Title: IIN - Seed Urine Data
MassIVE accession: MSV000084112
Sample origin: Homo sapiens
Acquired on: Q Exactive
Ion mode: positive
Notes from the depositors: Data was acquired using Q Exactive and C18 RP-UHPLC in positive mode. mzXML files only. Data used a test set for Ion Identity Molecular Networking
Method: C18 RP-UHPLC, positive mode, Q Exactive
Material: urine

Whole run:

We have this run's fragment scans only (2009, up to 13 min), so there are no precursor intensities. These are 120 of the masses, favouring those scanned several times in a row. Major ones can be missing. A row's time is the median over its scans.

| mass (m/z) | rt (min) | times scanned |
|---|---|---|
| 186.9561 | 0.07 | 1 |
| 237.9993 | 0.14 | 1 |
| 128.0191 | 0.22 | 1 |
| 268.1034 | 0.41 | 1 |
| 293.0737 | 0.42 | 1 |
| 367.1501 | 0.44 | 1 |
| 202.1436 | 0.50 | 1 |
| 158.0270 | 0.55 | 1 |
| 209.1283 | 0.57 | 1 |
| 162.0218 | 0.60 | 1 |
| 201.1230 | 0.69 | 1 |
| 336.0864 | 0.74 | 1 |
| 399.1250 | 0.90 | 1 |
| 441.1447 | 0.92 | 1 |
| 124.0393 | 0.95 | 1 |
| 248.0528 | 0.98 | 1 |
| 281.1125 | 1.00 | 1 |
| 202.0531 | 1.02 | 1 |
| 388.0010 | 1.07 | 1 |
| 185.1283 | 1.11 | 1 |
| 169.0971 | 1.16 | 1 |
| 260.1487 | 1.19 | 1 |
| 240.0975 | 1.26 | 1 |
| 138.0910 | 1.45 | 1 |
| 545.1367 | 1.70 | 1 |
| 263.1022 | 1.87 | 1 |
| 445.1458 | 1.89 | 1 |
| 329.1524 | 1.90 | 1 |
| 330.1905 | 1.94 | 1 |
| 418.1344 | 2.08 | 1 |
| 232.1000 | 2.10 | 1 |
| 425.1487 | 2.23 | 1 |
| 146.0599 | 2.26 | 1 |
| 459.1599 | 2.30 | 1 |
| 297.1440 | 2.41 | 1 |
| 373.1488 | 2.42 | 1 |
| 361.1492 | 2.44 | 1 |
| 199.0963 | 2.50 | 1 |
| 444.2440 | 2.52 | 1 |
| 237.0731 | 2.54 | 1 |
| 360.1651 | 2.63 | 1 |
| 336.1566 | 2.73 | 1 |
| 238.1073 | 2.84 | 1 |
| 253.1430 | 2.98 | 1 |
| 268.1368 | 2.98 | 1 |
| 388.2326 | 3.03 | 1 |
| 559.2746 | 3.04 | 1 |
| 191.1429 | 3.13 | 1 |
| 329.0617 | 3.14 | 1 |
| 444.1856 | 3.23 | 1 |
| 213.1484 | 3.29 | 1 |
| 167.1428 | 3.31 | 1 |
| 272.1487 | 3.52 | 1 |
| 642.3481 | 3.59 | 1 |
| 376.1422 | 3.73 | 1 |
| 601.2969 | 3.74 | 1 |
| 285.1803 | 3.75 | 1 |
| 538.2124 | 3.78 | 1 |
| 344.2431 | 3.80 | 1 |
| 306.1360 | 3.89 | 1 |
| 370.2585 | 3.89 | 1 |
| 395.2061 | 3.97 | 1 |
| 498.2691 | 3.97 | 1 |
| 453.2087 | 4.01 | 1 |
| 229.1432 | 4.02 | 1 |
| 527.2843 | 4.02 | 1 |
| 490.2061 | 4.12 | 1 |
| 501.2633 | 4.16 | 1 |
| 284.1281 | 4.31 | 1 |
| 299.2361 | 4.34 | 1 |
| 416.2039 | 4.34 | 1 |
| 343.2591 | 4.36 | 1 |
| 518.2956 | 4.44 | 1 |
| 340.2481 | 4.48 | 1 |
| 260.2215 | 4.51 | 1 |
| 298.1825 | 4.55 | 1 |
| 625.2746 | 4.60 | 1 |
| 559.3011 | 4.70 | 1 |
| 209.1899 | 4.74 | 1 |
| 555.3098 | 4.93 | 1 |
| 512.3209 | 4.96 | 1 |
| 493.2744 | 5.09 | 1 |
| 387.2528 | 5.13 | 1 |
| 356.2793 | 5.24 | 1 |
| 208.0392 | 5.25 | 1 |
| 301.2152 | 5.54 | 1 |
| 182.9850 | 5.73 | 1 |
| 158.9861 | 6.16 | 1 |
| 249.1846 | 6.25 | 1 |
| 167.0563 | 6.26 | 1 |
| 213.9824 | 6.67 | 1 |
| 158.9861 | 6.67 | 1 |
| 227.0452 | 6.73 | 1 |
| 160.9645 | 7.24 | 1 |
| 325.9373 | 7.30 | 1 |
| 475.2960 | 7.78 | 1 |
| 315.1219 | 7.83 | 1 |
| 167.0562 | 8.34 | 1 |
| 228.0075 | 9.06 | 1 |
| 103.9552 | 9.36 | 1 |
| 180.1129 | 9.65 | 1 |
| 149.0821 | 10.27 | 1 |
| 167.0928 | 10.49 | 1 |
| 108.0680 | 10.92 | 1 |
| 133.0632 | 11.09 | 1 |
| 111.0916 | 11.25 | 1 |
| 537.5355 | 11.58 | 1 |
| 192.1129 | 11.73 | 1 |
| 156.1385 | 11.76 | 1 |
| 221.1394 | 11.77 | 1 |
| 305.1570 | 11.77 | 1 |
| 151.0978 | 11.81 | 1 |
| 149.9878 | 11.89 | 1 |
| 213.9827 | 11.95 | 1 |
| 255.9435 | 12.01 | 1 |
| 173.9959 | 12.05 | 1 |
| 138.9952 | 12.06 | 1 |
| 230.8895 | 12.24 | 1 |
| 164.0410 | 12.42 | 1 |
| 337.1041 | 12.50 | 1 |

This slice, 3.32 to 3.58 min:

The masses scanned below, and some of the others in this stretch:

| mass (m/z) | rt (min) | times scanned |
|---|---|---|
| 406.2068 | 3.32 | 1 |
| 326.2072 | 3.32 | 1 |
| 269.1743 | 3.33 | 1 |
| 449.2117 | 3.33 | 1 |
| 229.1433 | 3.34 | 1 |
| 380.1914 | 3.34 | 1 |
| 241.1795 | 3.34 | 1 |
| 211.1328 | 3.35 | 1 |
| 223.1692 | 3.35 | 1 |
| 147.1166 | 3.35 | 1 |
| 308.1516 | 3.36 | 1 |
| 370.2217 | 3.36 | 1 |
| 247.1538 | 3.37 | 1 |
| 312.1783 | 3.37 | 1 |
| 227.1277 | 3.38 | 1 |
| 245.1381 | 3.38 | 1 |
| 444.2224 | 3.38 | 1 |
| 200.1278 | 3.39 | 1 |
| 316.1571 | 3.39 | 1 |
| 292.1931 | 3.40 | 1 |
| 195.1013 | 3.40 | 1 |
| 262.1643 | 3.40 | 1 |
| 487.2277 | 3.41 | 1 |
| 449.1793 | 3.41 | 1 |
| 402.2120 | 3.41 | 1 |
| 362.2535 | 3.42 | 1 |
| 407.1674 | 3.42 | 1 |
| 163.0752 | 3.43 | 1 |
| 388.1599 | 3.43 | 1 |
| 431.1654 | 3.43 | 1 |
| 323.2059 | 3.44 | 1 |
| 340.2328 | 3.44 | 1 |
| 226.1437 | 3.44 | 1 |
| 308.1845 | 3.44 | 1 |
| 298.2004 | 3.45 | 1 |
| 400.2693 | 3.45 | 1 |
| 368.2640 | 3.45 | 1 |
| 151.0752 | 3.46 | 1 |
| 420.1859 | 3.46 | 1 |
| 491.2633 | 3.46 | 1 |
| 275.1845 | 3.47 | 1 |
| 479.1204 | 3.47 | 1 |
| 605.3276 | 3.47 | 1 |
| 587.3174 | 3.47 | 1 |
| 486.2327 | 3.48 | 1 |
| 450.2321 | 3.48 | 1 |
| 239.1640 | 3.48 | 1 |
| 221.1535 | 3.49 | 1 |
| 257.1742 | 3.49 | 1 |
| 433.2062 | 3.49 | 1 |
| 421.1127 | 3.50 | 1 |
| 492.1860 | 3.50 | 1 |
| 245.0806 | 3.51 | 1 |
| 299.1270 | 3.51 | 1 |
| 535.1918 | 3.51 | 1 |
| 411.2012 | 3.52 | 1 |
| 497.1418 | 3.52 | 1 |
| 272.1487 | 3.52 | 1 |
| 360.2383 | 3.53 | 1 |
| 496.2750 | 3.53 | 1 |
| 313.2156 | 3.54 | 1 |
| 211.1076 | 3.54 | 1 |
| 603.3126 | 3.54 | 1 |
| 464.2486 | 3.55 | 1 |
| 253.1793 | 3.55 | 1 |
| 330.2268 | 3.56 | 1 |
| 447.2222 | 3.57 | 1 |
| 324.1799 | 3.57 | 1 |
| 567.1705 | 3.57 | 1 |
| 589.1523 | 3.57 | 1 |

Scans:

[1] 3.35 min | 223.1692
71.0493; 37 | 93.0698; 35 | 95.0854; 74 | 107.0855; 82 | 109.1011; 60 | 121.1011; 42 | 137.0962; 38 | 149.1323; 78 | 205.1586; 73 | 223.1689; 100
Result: Composition C14H23O2+; not identified further. May be an in-source fragment. Confidence 1.00.
Assigned peaks: 71.0493 = C4H7O+ | 93.0698 = C7H9+ | 95.0854 = C7H11+ | 107.0855 = C8H11+ | 109.1011 = C8H13+ | 121.1011 = C9H13+ | 137.0962 = C9H13O+ | 149.1323 = C11H17+ | 205.1586 = C14H21O+ | 223.1689 = C14H23O2+ precursor

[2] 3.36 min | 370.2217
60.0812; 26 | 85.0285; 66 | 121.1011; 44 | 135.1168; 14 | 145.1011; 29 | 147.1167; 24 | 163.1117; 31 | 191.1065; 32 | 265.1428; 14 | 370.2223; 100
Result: [M+H]+ of CAR 12:3;O2, C19H31NO6 (rule-based lipid annotation).
Assigned peaks: 60.0812 = C3H10N+ | 85.0285 = C4H5O2+ | 121.1011 = C9H13+ | 135.1168 = C10H15+ | 145.1011 = C11H13+ | 147.1167 = C11H15+ | 163.1117 = C11H15O+ | 191.1065 = C12H15O2+ | 265.1428 = C15H21O4+ | 370.2223 = C19H32NO6+ precursor

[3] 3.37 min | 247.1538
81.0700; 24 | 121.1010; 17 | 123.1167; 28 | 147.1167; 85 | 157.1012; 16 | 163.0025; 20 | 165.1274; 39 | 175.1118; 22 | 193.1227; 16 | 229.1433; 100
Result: Ion C12H23O5+, likely [M+H]+ of C12H22O5; structure open. Confidence 0.97.
Assigned peaks: 81.0700 = C6H9+ | 121.1010 = C9H13+ | 123.1167 = C9H15+ | 147.1167 = C11H15+ | 157.1012 = C12H13+ | 165.1274 = C11H17O+ | 175.1118 = C12H15O+ | 193.1227 = C12H17O2+ | 229.1433 = C12H21O4+

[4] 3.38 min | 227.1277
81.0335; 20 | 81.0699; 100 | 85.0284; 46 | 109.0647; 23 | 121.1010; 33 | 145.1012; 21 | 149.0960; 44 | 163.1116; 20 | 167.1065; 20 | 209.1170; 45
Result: Composition C12H19O4+; not identified further. Confidence 1.00.
Assigned peaks: 81.0335 = C5H5O+ | 81.0699 = C6H9+ | 85.0284 = C4H5O2+ | 109.0647 = C7H9O+ | 121.1010 = C9H13+ | 145.1012 = C11H13+ | 149.0960 = C10H13O+ | 163.1116 = C11H15O+ | 167.1065 = C10H15O2+ | 209.1170 = C12H17O3+

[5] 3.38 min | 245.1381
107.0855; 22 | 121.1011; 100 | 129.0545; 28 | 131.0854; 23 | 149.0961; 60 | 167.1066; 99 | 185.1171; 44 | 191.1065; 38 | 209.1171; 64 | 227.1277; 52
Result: Ion C12H21O5+, likely [M+H]+ of C12H20O5; structure open. Confidence 0.92.
Assigned peaks: 107.0855 = C8H11+ | 121.1011 = C9H13+ | 129.0545 = C6H9O3+ | 131.0854 = C10H11+ | 149.0961 = C10H13O+ | 167.1066 = C10H15O2+ | 185.1171 = C10H17O3+ | 191.1065 = C12H15O2+ | 209.1171 = C12H17O3+ | 227.1277 = C12H19O4+
Candidates for C12H20O5 [M+H]+, with the chance of each: 6-[5-(carboxymethyl)oxolan-2-yl]hexanoic acid, O=C(O)CCCCCC1CCC(CC(=O)O)O1, p=11% | none of these, p=89%

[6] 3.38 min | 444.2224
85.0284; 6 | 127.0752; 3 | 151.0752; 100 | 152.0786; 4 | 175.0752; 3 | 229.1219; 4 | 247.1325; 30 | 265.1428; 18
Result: Ion C21H34NO9+, likely [M+NH4]+ of C21H30O9; structure open. Confidence 0.99.
Assigned peaks: 85.0284 = C4H5O2+ | 151.0752 = C9H11O2+ | 247.1325 = C15H19O3+ | 265.1428 = C15H21O4+
Candidates for C21H30O9 [M+NH4]+, with the chance of each: gamma-CEHC Glc, Cc1c(OC2OC(CO)C(O)C(O)C2O)cc2c(c1C)OC(C)(CCC(=O)O)CC2, p=37% | none of these, p=63%

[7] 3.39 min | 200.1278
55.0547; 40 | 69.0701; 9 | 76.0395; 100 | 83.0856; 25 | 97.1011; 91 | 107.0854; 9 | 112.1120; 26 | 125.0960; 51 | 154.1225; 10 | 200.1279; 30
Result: Composition C10H18NO3+; not identified further. Confidence 1.00. Class: Carboxylic acids and derivatives.
Assigned peaks: 55.0547 = C4H7+ | 69.0701 = C5H9+ | 76.0395 = C2H6NO2+ | 83.0856 = C6H11+ | 97.1011 = C7H13+ | 107.0854 = C8H11+ | 112.1120 = C7H14N+ | 125.0960 = C8H13O+ | 154.1225 = C9H16NO+ | 200.1279 = C10H18NO3+ precursor

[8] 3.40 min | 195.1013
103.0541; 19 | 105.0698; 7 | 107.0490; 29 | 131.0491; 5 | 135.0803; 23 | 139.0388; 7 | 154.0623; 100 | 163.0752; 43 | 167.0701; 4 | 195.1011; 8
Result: Putatively 4-Allyl-2,6-dimethoxyphenol (C11H14O3, [M+H]+): C=CCc1cc(OC)c(O)c(OC)c1. Class: Phenols.
Assigned peaks: 103.0541 = C8H7+ | 105.0698 = C8H9+ | 107.0490 = C7H7O+ hydroxybenzyl | 131.0491 = C9H7O+ | 135.0803 = C9H11O+ | 139.0388 = C7H7O3+ | 154.0623 = C8H10O3+• | 163.0752 = C10H11O2+ | 167.0701 = C9H11O3+ | 195.1011 = C11H15O3+ precursor

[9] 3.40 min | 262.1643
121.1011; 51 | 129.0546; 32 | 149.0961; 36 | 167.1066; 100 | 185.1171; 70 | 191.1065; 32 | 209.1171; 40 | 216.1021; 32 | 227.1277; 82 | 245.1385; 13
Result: Elutes with scan 5, and together they fit one molecule, C12H20O5, as [M+H]+ there and [M+NH4]+ here. The ion is then C12H24NO5+.
Assigned peaks: 121.1011 = C9H13+ | 149.0961 = C10H13O+ | 167.1066 = C10H15O2+ | 185.1171 = C10H17O3+ | 191.1065 = C12H15O2+ | 209.1171 = C12H17O3+ | 227.1277 = C12H19O4+

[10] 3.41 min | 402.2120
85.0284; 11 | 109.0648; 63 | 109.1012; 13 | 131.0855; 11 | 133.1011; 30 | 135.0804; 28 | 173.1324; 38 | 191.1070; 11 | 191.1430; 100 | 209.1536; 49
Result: Ion C19H32NO8+, likely [M+NH4]+ of C19H28O8; structure open. Confidence 0.91.
Assigned peaks: 85.0284 = C4H5O2+ | 109.0648 = C7H9O+ | 109.1012 = C8H13+ | 131.0855 = C10H11+ | 133.1011 = C10H13+ | 135.0804 = C9H11O+ | 173.1324 = C13H17+ | 191.1070 = C12H15O2+ | 191.1430 = C13H19O+ | 209.1536 = C13H21O2+

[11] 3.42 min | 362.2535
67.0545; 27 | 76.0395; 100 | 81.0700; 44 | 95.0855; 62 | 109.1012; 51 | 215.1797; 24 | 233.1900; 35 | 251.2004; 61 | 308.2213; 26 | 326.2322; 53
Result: Ion C18H36NO6+, likely [M+H]+ of C18H35NO6; structure open. Confidence 0.99. Class: Carboxylic acids and derivatives.
Assigned peaks: 67.0545 = C5H7+ | 76.0395 = C2H6NO2+ | 81.0700 = C6H9+ | 95.0855 = C7H11+ | 109.1012 = C8H13+ | 215.1797 = C16H23+ | 233.1900 = C16H25O+ | 251.2004 = C16H27O2+ | 308.2213 = C18H30NO3+ | 326.2322 = C18H32NO4+
Candidates for C18H35NO6 [M+H]+, with the chance of each: O=C(O)CNC(=O)CCCCCCCC(O)C(O)CCCCCCO (in silico), p=16% | none of these, p=84%

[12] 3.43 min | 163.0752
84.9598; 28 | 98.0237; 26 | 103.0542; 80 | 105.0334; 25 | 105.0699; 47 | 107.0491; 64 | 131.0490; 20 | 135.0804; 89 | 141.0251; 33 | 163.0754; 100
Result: Composition C10H11O2+; not identified further. May be an in-source fragment. Confidence 1.00.
Assigned peaks: 103.0542 = C8H7+ | 105.0334 = C7H5O+ | 105.0699 = C8H9+ | 107.0491 = C7H7O+ | 131.0490 = C9H7O+ | 135.0804 = C9H11O+ | 163.0754 = C10H11O2+ precursor

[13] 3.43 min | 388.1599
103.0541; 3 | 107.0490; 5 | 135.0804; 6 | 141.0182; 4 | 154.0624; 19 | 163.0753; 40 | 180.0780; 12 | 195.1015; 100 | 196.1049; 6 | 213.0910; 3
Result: Ion C17H26NO9+, likely [M+NH4]+ of C17H22O9; structure open. Confidence 1.00. Class: Organooxygen compounds.
Assigned peaks: 107.0490 = C7H7O+ | 135.0804 = C9H11O+ | 141.0182 = C6H5O4+ | 154.0624 = C8H10O3+• | 163.0753 = C10H11O2+ | 180.0780 = C10H12O3+• | 195.1015 = C11H15O3+
Candidates for C17H22O9 [M+NH4]+, with the chance of each: C=CCc1cc(OC)c(OC2OC(C(=O)O)C(O)C(O)C2O)c(OC)c1 (in silico), p=16% | C=CCc1cc(OC)c(OC)c(OC2OC(C(=O)O)C(O)C(O)C2O)c1 (in silico), p=4% | none of these, p=80%

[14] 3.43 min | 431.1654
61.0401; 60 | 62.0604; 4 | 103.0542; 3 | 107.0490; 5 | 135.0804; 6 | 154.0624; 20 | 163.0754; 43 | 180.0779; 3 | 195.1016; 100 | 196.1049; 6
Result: Formula candidates: C18H27N2O10+ 0.66. Assuming C18H27N2O10+: fragments: 195.1016 C11H15O3+, 163.0754 C10H11O2+, 135.0804 C9H11O+, 107.0490 C7H7O+. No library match.

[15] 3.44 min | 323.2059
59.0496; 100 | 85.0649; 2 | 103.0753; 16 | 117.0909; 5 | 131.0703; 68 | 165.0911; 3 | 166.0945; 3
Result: Ion C15H31O7+, likely [M+H]+ of C15H30O7; structure open. Confidence 0.99. Class: Organooxygen compounds.
Assigned peaks: 59.0496 = C3H7O+ | 103.0753 = C5H11O2+ | 117.0909 = C6H13O2+ | 131.0703 = C6H11O3+
Candidates for C15H30O7 [M+H]+, with the chance of each: CC(O)COC(C)COC(C)COC(C)COC(C)C(=O)O (in silico), p=16% | CC(O)COC(C)COC(C)COC(C)COCCC(=O)O, p=3% | none of these, p=81%

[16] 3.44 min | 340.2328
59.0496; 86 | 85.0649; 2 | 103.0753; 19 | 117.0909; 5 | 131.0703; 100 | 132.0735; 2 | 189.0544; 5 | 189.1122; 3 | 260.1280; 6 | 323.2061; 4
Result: Appears at about the same time as scan 15, and together they fit one molecule, C15H30O7, as [M+H]+ there and [M+NH4]+ here. So this ion is probably C15H34NO7+.
Assigned peaks: 59.0496 = C3H7O+ | 103.0753 = C5H11O2+ | 117.0909 = C6H13O2+ | 131.0703 = C6H11O3+ | 323.2061 = C15H31O7+
Candidates for C15H30O7 [M+NH4]+, with the chance of each: CC(O)COC(C)COC(C)COC(C)COC(C)C(=O)O (in silico), p=17% | none of these, p=83%

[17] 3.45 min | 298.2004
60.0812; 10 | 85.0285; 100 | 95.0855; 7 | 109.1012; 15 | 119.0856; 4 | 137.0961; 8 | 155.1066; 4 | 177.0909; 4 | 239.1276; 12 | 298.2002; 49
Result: Fragments are those of a acylcarnitine. Mass fits CAR 9:2, C16H27NO4, as [M+H]+.
Assigned peaks: 60.0812 = C3H10N+ | 85.0285 = C4H5O2+ | 95.0855 = C7H11+ | 109.1012 = C8H13+ | 119.0856 = C9H11+ | 137.0961 = C9H13O+ | 239.1276 = C13H19O4+ | 298.2002 = C16H28NO4+ precursor

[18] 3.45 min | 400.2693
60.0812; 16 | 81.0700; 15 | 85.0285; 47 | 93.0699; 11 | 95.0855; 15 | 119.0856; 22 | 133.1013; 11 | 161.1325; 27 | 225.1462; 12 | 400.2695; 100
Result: Level 3: CAR 14:2;O2 | C21H37NO6 | [M+H]+.
Assigned peaks: 60.0812 = C3H10N+ | 81.0700 = C6H9+ | 85.0285 = C4H5O2+ | 93.0699 = C7H9+ | 95.0855 = C7H11+ | 119.0856 = C9H11+ | 133.1013 = C10H13+ | 161.1325 = C12H17+ | 400.2695 = C21H38NO6+ precursor

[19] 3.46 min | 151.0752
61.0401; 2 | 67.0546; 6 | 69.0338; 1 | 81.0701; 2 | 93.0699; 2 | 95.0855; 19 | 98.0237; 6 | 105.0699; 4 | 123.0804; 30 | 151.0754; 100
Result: Composition C9H11O2+; not identified further. Confidence 0.99.
Assigned peaks: 67.0546 = C5H7+ | 69.0338 = C4H5O+ | 81.0701 = C6H9+ | 93.0699 = C7H9+ | 95.0855 = C7H11+ | 105.0699 = C8H9+ | 123.0804 = C8H11O+ | 151.0754 = C9H11O2+ precursor

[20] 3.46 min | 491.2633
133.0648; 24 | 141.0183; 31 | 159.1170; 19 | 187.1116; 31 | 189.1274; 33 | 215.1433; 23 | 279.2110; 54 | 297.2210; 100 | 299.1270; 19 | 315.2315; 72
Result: Composition C27H39O8+; not identified further. Confidence 0.99.
Assigned peaks: 133.0648 = C9H9O+ | 141.0183 = C6H5O4+ | 159.1170 = C12H15+ | 187.1116 = C13H15O+ | 189.1274 = C13H17O+ | 215.1433 = C15H19O+ | 279.2110 = C21H27+ | 297.2210 = C21H29O+ | 299.1270 = C18H19O4+ | 315.2315 = C21H31O2+

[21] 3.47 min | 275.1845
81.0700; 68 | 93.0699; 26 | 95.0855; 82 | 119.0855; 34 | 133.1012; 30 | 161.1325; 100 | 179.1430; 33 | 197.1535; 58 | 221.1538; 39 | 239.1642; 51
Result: Ion C14H27O5+, likely [M+H]+ of C14H26O5; structure open. Confidence 0.99.
Assigned peaks: 81.0700 = C6H9+ | 93.0699 = C7H9+ | 95.0855 = C7H11+ | 119.0855 = C9H11+ | 133.1012 = C10H13+ | 161.1325 = C12H17+ | 179.1430 = C12H19O+ | 197.1535 = C12H21O2+ | 221.1538 = C14H21O2+ | 239.1642 = C14H23O3+

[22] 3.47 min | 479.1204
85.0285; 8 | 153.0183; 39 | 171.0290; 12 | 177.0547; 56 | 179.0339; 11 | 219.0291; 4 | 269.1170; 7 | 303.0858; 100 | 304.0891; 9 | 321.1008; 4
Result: Composition C22H23O12+; not identified further. Confidence 1.00. Class: Flavonoids.
Assigned peaks: 85.0285 = C4H5O2+ | 153.0183 = C7H5O4+ | 171.0290 = C7H7O5+ | 177.0547 = C10H9O3+ | 179.0339 = C9H7O4+ | 269.1170 = C17H17O3+ | 303.0858 = C16H15O6+

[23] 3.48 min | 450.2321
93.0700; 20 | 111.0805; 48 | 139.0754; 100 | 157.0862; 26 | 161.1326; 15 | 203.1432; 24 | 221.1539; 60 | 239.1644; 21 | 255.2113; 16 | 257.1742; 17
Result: Ion C20H36NO10+, likely [M+NH4]+ of C20H32O10; structure open. Confidence 0.77.
Assigned peaks: 93.0700 = C7H9+ | 111.0805 = C7H11O+ | 139.0754 = C8H11O2+ | 157.0862 = C8H13O3+ | 161.1326 = C12H17+ | 203.1432 = C14H19O+ | 221.1539 = C14H21O2+ | 239.1644 = C14H23O3+ | 255.2113 = C19H27+ | 257.1742 = C14H25O4+

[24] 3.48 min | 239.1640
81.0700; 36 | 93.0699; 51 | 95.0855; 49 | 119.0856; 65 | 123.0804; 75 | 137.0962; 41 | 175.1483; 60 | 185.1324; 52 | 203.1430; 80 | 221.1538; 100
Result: Comes out with scan 21, and the two masses fit one molecule, C14H26O5, as [M+H]+ there and [M+H-2H2O]+ here. So this ion is probably C14H23O3+.
Assigned peaks: 81.0700 = C6H9+ | 93.0699 = C7H9+ | 95.0855 = C7H11+ | 119.0856 = C9H11+ | 123.0804 = C8H11O+ | 137.0962 = C9H13O+ | 175.1483 = C13H19+ | 185.1324 = C14H17+ | 203.1430 = C14H19O+ | 221.1538 = C14H21O2+

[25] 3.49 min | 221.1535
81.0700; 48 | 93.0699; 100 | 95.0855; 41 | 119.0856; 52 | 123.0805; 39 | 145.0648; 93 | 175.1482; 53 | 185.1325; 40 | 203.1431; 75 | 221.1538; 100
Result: Composition C14H21O2+; not identified further. Confidence 1.00.
Assigned peaks: 81.0700 = C6H9+ | 93.0699 = C7H9+ | 95.0855 = C7H11+ | 119.0856 = C9H11+ | 123.0805 = C8H11O+ | 175.1482 = C13H19+ | 185.1325 = C14H17+ | 203.1431 = C14H19O+ | 221.1538 = C14H21O2+ precursor

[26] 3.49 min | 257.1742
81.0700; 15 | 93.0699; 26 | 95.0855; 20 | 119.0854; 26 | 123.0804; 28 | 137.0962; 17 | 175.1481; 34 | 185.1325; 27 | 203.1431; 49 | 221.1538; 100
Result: Comes out with scan 21, and together they fit one molecule, C14H26O5, as [M+H]+ there and [M+H-H2O]+ here. That would make the ion C14H25O4+.
Assigned peaks: 81.0700 = C6H9+ | 93.0699 = C7H9+ | 95.0855 = C7H11+ | 119.0854 = C9H11+ | 123.0804 = C8H11O+ | 137.0962 = C9H13O+ | 175.1481 = C13H19+ | 185.1325 = C14H17+ | 203.1431 = C14H19O+ | 221.1538 = C14H21O2+

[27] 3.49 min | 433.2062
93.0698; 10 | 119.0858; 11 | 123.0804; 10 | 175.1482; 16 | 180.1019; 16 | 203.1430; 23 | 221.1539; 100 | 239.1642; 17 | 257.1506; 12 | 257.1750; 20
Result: Appears at about the same time as scan 23, and together they fit one molecule, C20H32O10, as [M+NH4]+ there and [M+H]+ here. The ion is then C20H33O10+.
Assigned peaks: 93.0698 = C7H9+ | 119.0858 = C9H11+ | 123.0804 = C8H11O+ | 175.1482 = C13H19+ | 203.1430 = C14H19O+ | 221.1539 = C14H21O2+ | 239.1642 = C14H23O3+ | 257.1750 = C14H25O4+

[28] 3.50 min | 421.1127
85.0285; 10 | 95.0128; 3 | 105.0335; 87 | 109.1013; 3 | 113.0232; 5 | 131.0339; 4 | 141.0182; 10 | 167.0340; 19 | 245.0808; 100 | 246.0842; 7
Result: Ion C20H21O10+, likely [M+H]+ of C20H20O10; structure open. Confidence 0.99. Class: Organooxygen compounds.
Assigned peaks: 85.0285 = C4H5O2+ | 105.0335 = C7H5O+ | 113.0232 = C5H5O3+ | 141.0182 = C6H5O4+ | 167.0340 = C8H7O4+ | 245.0808 = C14H13O4+

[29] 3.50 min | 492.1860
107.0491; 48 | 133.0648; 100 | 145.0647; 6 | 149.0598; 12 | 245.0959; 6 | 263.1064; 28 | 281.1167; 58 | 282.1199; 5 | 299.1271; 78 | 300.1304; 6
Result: [M+NH4]+ of C24H26O10; a weak lead is Enterolactone 3''-glucuronide, O=C1OCC(Cc2cccc(OC3OC(C(=O)O)C(O)C(O)C3O)c2)C1Cc1cccc(O)c1 or something close to it. Confidence 0.52. Class: Lignan glycosides.
Assigned peaks: 107.0491 = C7H7O+ | 133.0648 = C9H9O+ | 145.0647 = C10H9O+ | 149.0598 = C9H9O2+ | 245.0959 = C18H13O+ | 263.1064 = C18H15O2+ | 281.1167 = C18H17O3+ | 299.1271 = C18H19O4+
Candidates for C24H26O10 [M+NH4]+, with the chance of each: Enterolactone 3''-glucuronide, O=C1OCC(Cc2cccc(OC3OC(C(=O)O)C(O)C(O)C3O)c2)C1Cc1cccc(O)c1, p=26% | Enterolactone 3'-glucuronide, O=C1OCC(Cc2cccc(O)c2)C1Cc1cccc(OC2OC(C(=O)O)C(O)C(O)C2O)c1, p=24% | none of these, p=50%

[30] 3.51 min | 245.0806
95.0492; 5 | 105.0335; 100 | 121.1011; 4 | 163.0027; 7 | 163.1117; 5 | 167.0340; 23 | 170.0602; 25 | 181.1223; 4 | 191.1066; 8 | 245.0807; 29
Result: Composition C14H13O4+; not identified further. Confidence 1.00.
Assigned peaks: 95.0492 = C6H7O+ | 105.0335 = C7H5O+ | 167.0340 = C8H7O4+ | 245.0807 = C14H13O4+ precursor

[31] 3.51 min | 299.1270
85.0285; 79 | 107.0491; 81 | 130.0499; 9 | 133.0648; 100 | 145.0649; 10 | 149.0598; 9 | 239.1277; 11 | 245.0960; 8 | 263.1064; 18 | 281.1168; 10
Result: Formula C18H18O4, ion [M+H]+. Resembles Enterolactone (O=C1OCC(Cc2cccc(O)c2)C1Cc1cccc(O)c1) but not peak for peak; possibly an isomer. Compound class: Lignans, neolignans and related compounds > Furanoid lignans.
Assigned peaks: 107.0491 = C7H7O+ | 133.0648 = C9H9O+ | 145.0649 = C10H9O+ | 149.0598 = C9H9O2+ | 245.0960 = C18H13O+ | 263.1064 = C18H15O2+ | 281.1168 = C18H17O3+

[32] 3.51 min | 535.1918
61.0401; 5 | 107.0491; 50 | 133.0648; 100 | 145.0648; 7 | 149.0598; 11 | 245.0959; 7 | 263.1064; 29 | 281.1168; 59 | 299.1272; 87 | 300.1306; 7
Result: [2M+H]+ of C13H17NO3S; best candidate, uncertain: N-phenylacetyl-methionine, CSCCC(NC(=O)Cc1ccccc1)C(=O)O. This ion alone may not settle the call. Confidence 0.58.
Assigned peaks: 107.0491 = C7H7O+ | 133.0648 = C9H9O+ | 145.0648 = C10H9O+ | 149.0598 = C9H9O2+

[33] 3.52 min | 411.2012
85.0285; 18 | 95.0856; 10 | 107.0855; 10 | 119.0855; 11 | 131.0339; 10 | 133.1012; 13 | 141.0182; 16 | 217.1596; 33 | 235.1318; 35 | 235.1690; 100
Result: Ion C21H31O8+, likely [M+H]+ of C21H30O8; structure open. Confidence 0.75.
Assigned peaks: 85.0285 = C4H5O2+ | 95.0856 = C7H11+ | 107.0855 = C8H11+ | 119.0855 = C9H11+ | 131.0339 = C5H7O4+ | 133.1012 = C10H13+ | 141.0182 = C6H5O4+ | 217.1596 = C15H21O+ | 235.1318 = C14H19O3+ | 235.1690 = C15H23O2+
Candidates for C21H30O8 [M+H]+, with the chance of each: AR-1C4972, CC1CCC2C(C(=O)OC3OC(C(=O)O)C(O)C(O)C3O)=CC3CC(C)(C)CC132, p=26% | none of these, p=74%

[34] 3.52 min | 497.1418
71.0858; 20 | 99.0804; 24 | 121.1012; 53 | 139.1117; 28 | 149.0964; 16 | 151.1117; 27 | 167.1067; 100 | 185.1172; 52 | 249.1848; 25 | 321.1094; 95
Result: Comes out with scan 29, and together they fit one molecule, C24H26O10, as [M+NH4]+ there and [M+Na]+ here. [M+Na]+ of C24H26O10; a weak lead is Enterolactone 3''-glucuronide, O=C1OCC(Cc2cccc(OC3OC(C(=O)O)C(O)C(O)C3O)c2)C1Cc1cccc(O)c1 or something close to it. Confidence 0.51. Class: Lignan glycosides. This ion alone may not settle the call.
Assigned peaks: 71.0858 = C5H11+ | 99.0804 = C6H11O+ | 121.1012 = C9H13+ | 139.1117 = C9H15O+ | 149.0964 = C10H13O+ | 151.1117 = C10H15O+ | 167.1067 = C10H15O2+ | 185.1172 = C10H17O3+ | 321.1094 = C18H18NaO4+

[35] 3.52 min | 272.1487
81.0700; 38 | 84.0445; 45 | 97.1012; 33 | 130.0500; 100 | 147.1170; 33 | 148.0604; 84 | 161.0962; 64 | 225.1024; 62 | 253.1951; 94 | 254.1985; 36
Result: Ion formula probably C13H22NO5+. Confidence 0.81. Class: Carboxylic acids and derivatives.
Assigned peaks: 81.0700 = C6H9+ | 84.0445 = C4H6NO+ | 97.1012 = C7H13+ | 130.0500 = C5H8NO3+ | 147.1170 = C11H15+ | 148.0604 = C5H10NO4+ | 161.0962 = C11H13O+

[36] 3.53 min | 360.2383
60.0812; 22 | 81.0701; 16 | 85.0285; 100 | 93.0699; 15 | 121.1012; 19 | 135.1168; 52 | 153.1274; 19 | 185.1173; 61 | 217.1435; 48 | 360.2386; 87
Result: acylcarnitine; CAR 11:1;O2; C18H33NO6; [M+H]+.
Assigned peaks: 60.0812 = C3H10N+ | 81.0701 = C6H9+ | 85.0285 = C4H5O2+ | 93.0699 = C7H9+ | 121.1012 = C9H13+ | 135.1168 = C10H15+ | 153.1274 = C10H17O+ | 185.1173 = C10H17O3+ | 217.1435 = C11H21O4+ | 360.2386 = C18H34NO6+ precursor

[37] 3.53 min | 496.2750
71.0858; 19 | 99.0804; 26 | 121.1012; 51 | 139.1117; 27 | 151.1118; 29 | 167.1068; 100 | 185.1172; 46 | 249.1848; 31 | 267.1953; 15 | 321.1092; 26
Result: Ion C22H42NO11+, likely [M+NH4]+ of C22H38O11; structure open. Confidence 0.97.
Assigned peaks: 71.0858 = C5H11+ | 99.0804 = C6H11O+ | 121.1012 = C9H13+ | 139.1117 = C9H15O+ | 151.1118 = C10H15O+ | 167.1068 = C10H15O2+ | 185.1172 = C10H17O3+ | 249.1848 = C16H25O2+ | 267.1953 = C16H27O3+

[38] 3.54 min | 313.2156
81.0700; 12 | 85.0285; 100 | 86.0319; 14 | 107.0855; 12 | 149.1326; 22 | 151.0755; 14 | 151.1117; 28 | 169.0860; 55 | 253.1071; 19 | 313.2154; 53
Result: Ion formula probably C21H29O2+. Confidence 0.86.
Assigned peaks: 81.0700 = C6H9+ | 85.0285 = C4H5O2+ | 107.0855 = C8H11+ | 149.1326 = C11H17+ | 151.0755 = C9H11O2+ | 151.1117 = C10H15O+ | 313.2154 = C21H29O2+ precursor

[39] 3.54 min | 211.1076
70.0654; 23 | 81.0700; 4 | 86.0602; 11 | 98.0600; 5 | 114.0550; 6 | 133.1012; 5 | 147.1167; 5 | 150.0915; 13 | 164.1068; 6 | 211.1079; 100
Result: Ion C10H15N2O3+, likely [M+H]+ of C10H14N2O3; structure open. Confidence 0.76.
Assigned peaks: 70.0654 = C4H8N+ | 81.0700 = C6H9+ | 86.0602 = C4H8NO+ | 98.0600 = C5H8NO+ | 114.0550 = C5H8NO2+ | 150.0915 = C9H12NO+ | 211.1079 = C10H15N2O3+ precursor
Candidates for C10H14N2O3 [M+H]+, with the chance of each: Cyclic-Pro-hyp, O=C1C2CC(O)CN2C(=O)C2CCCN12, p=21% | none of these, p=79%

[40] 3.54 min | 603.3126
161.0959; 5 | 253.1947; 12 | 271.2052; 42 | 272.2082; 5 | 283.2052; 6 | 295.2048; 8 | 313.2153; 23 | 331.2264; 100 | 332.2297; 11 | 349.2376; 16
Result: Formula candidates: C28H47N2O12+ 0.14. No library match.

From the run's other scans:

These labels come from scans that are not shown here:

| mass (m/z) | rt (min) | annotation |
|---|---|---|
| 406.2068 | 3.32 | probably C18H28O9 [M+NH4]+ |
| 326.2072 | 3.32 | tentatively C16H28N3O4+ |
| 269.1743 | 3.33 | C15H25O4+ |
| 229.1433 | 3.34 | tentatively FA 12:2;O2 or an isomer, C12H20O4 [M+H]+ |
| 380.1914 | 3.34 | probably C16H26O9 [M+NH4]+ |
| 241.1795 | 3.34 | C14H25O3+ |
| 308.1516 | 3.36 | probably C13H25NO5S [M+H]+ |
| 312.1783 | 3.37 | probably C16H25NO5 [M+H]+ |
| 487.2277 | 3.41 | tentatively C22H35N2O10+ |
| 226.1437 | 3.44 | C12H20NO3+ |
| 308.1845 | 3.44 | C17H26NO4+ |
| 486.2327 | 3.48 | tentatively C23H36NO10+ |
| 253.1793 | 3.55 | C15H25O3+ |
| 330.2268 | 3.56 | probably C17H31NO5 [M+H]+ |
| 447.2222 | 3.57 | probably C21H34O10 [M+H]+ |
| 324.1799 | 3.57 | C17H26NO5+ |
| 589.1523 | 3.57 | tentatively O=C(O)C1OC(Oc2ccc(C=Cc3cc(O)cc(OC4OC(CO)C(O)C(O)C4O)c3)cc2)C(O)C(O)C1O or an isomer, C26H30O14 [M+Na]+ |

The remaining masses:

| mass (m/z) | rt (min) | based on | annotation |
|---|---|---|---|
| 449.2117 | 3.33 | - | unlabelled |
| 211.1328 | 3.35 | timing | probably [M+H-H2O]+ of the molecule that gives 229.1433 (tentatively FA 12:2;O2 or an isomer) |
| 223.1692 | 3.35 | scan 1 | C14H23O2+ |
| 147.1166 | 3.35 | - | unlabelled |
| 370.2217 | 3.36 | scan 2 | CAR 12:3;O2, C19H31NO6 [M+H]+ |
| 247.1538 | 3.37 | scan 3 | probably C12H22O5 [M+H]+ |
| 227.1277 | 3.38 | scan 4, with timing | probably [M+H-H2O]+ of the molecule that gives 245.1381 (C12H20O5) |
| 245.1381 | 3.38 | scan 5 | probably C12H20O5 [M+H]+ |
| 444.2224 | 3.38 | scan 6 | probably C21H30O9 [M+NH4]+ |
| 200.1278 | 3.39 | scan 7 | C10H18NO3+ |
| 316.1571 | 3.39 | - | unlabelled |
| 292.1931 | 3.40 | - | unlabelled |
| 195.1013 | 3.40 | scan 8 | putatively 4-Allyl-2,6-dimethoxyphenol, C11H14O3 [M+H]+ |
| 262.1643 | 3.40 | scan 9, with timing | probably [M+NH4]+ of the molecule that gives 245.1381 (C12H20O5) |
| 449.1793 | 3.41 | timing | probably [M+Na]+ of the molecule that gives 444.2224 (C21H30O9) |
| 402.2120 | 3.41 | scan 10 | probably C19H28O8 [M+NH4]+ |
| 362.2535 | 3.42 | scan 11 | probably C18H35NO6 [M+H]+ |
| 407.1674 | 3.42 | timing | probably [M+Na]+ of the molecule that gives 402.2120 (C19H28O8) |
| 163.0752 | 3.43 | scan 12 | C10H11O2+ |
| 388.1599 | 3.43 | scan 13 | probably C17H22O9 [M+NH4]+ |
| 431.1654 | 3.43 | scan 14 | unlabelled |
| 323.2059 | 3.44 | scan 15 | probably C15H30O7 [M+H]+ |
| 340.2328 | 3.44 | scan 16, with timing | probably [M+NH4]+ of the molecule that gives 323.2059 (C15H30O7) |
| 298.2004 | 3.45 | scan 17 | CAR 9:2, C16H27NO4 [M+H]+ |
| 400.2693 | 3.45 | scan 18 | CAR 14:2;O2, C21H37NO6 [M+H]+ |
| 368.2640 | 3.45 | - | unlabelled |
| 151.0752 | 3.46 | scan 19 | C9H11O2+ |
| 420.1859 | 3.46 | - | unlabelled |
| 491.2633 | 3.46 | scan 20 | C27H39O8+ |
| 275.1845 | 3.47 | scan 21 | probably C14H26O5 [M+H]+ |
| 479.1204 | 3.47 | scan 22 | C22H23O12+ |
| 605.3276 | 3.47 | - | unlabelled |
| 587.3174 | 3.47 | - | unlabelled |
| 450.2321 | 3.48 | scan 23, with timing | probably [M+NH4]+ of the molecule that gives 433.2062 (C20H32O10) |
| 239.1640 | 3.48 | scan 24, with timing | probably [M+H-2H2O]+ of the molecule that gives 275.1845 (C14H26O5) |
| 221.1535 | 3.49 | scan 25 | C14H21O2+ |
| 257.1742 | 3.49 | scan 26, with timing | probably [M+H-H2O]+ of the molecule that gives 275.1845 (C14H26O5) |
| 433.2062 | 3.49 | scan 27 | probably C20H32O10 [M+H]+ |
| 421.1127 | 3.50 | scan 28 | probably C20H20O10 [M+H]+ |
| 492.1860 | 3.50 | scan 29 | tentatively Enterolactone 3''-glucuronide or an isomer, C24H26O10 [M+NH4]+ |
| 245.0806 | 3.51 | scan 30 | C14H13O4+ |
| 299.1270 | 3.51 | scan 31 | tentatively Enterolactone or an isomer, C18H18O4 [M+H]+ |
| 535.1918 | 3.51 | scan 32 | tentatively N-phenylacetyl-methionine, C13H17NO3S [2M+H]+ |
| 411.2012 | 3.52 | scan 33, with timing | probably [M+H-2H2O]+ of the molecule that gives 447.2222 (C21H34O10) |
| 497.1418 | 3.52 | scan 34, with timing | probably [M+Na]+ of the molecule that gives 492.1860 (tentatively Enterolactone 3''-glucuronide or an isomer) |
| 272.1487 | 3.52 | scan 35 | tentatively C13H22NO5+ |
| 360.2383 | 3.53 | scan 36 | CAR 11:1;O2, C18H33NO6 [M+H]+ |
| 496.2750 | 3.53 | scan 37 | probably C22H38O11 [M+NH4]+ |
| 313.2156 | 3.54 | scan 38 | tentatively C21H29O2+ |
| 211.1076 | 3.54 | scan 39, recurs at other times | probably C10H14N2O3 [M+H]+ (perhaps background, or a peak's tail) |
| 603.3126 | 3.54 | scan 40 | unlabelled |
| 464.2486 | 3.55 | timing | probably [M+NH4]+ of the molecule that gives 447.2222 (C21H34O10) |
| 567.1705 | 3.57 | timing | probably [M+H]+ of the molecule that gives 589.1523 (C26H30O14) |

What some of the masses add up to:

- At 3.34 min, 2 masses probably come from one molecule, tentatively FA 12:2;O2 or an isomer (C12H20O4): 229.1433 [M+H]+ and 211.1328 [M+H-H2O]+.
- At 3.38 min, 3 masses probably come from one molecule, C12H20O5: 245.1381 [M+H]+, 262.1643 [M+NH4]+ and 227.1277 [M+H-H2O]+.
- At 3.38 min, 2 masses probably come from one molecule, C21H30O9: 444.2224 [M+NH4]+ and 449.1793 [M+Na]+.
- At 3.41 min, 2 masses probably come from one molecule, C19H28O8: 402.2120 [M+NH4]+ and 407.1674 [M+Na]+.
- At 3.44 min, 2 masses probably come from one molecule, C15H30O7: 323.2059 [M+H]+ and 340.2328 [M+NH4]+.
- At 3.47 min, 3 masses probably come from one molecule, C14H26O5: 275.1845 [M+H]+, 257.1742 [M+H-H2O]+ and 239.1640 [M+H-2H2O]+.
- At 3.49 min, 2 masses probably come from one molecule, C20H32O10: 433.2062 [M+H]+ and 450.2321 [M+NH4]+.
- At 3.50 min, 2 masses probably come from one molecule, tentatively Enterolactone 3''-glucuronide or an isomer (C24H26O10): 492.1860 [M+NH4]+ and 497.1418 [M+Na]+.
- At 3.57 min, 3 masses probably come from one molecule, C21H34O10: 447.2222 [M+H]+, 464.2486 [M+NH4]+ and 411.2012 [M+H-2H2O]+.
- At 3.57 min, 2 masses probably come from one molecule, tentatively O=C(O)C1OC(Oc2ccc(C=Cc3cc(O)cc(OC4OC(CO)C(O)C(O)C4O)c3)cc2)C(O)C(O)C1O or an isomer (C26H30O14): 589.1523 [M+Na]+ and 567.1705 [M+H]+.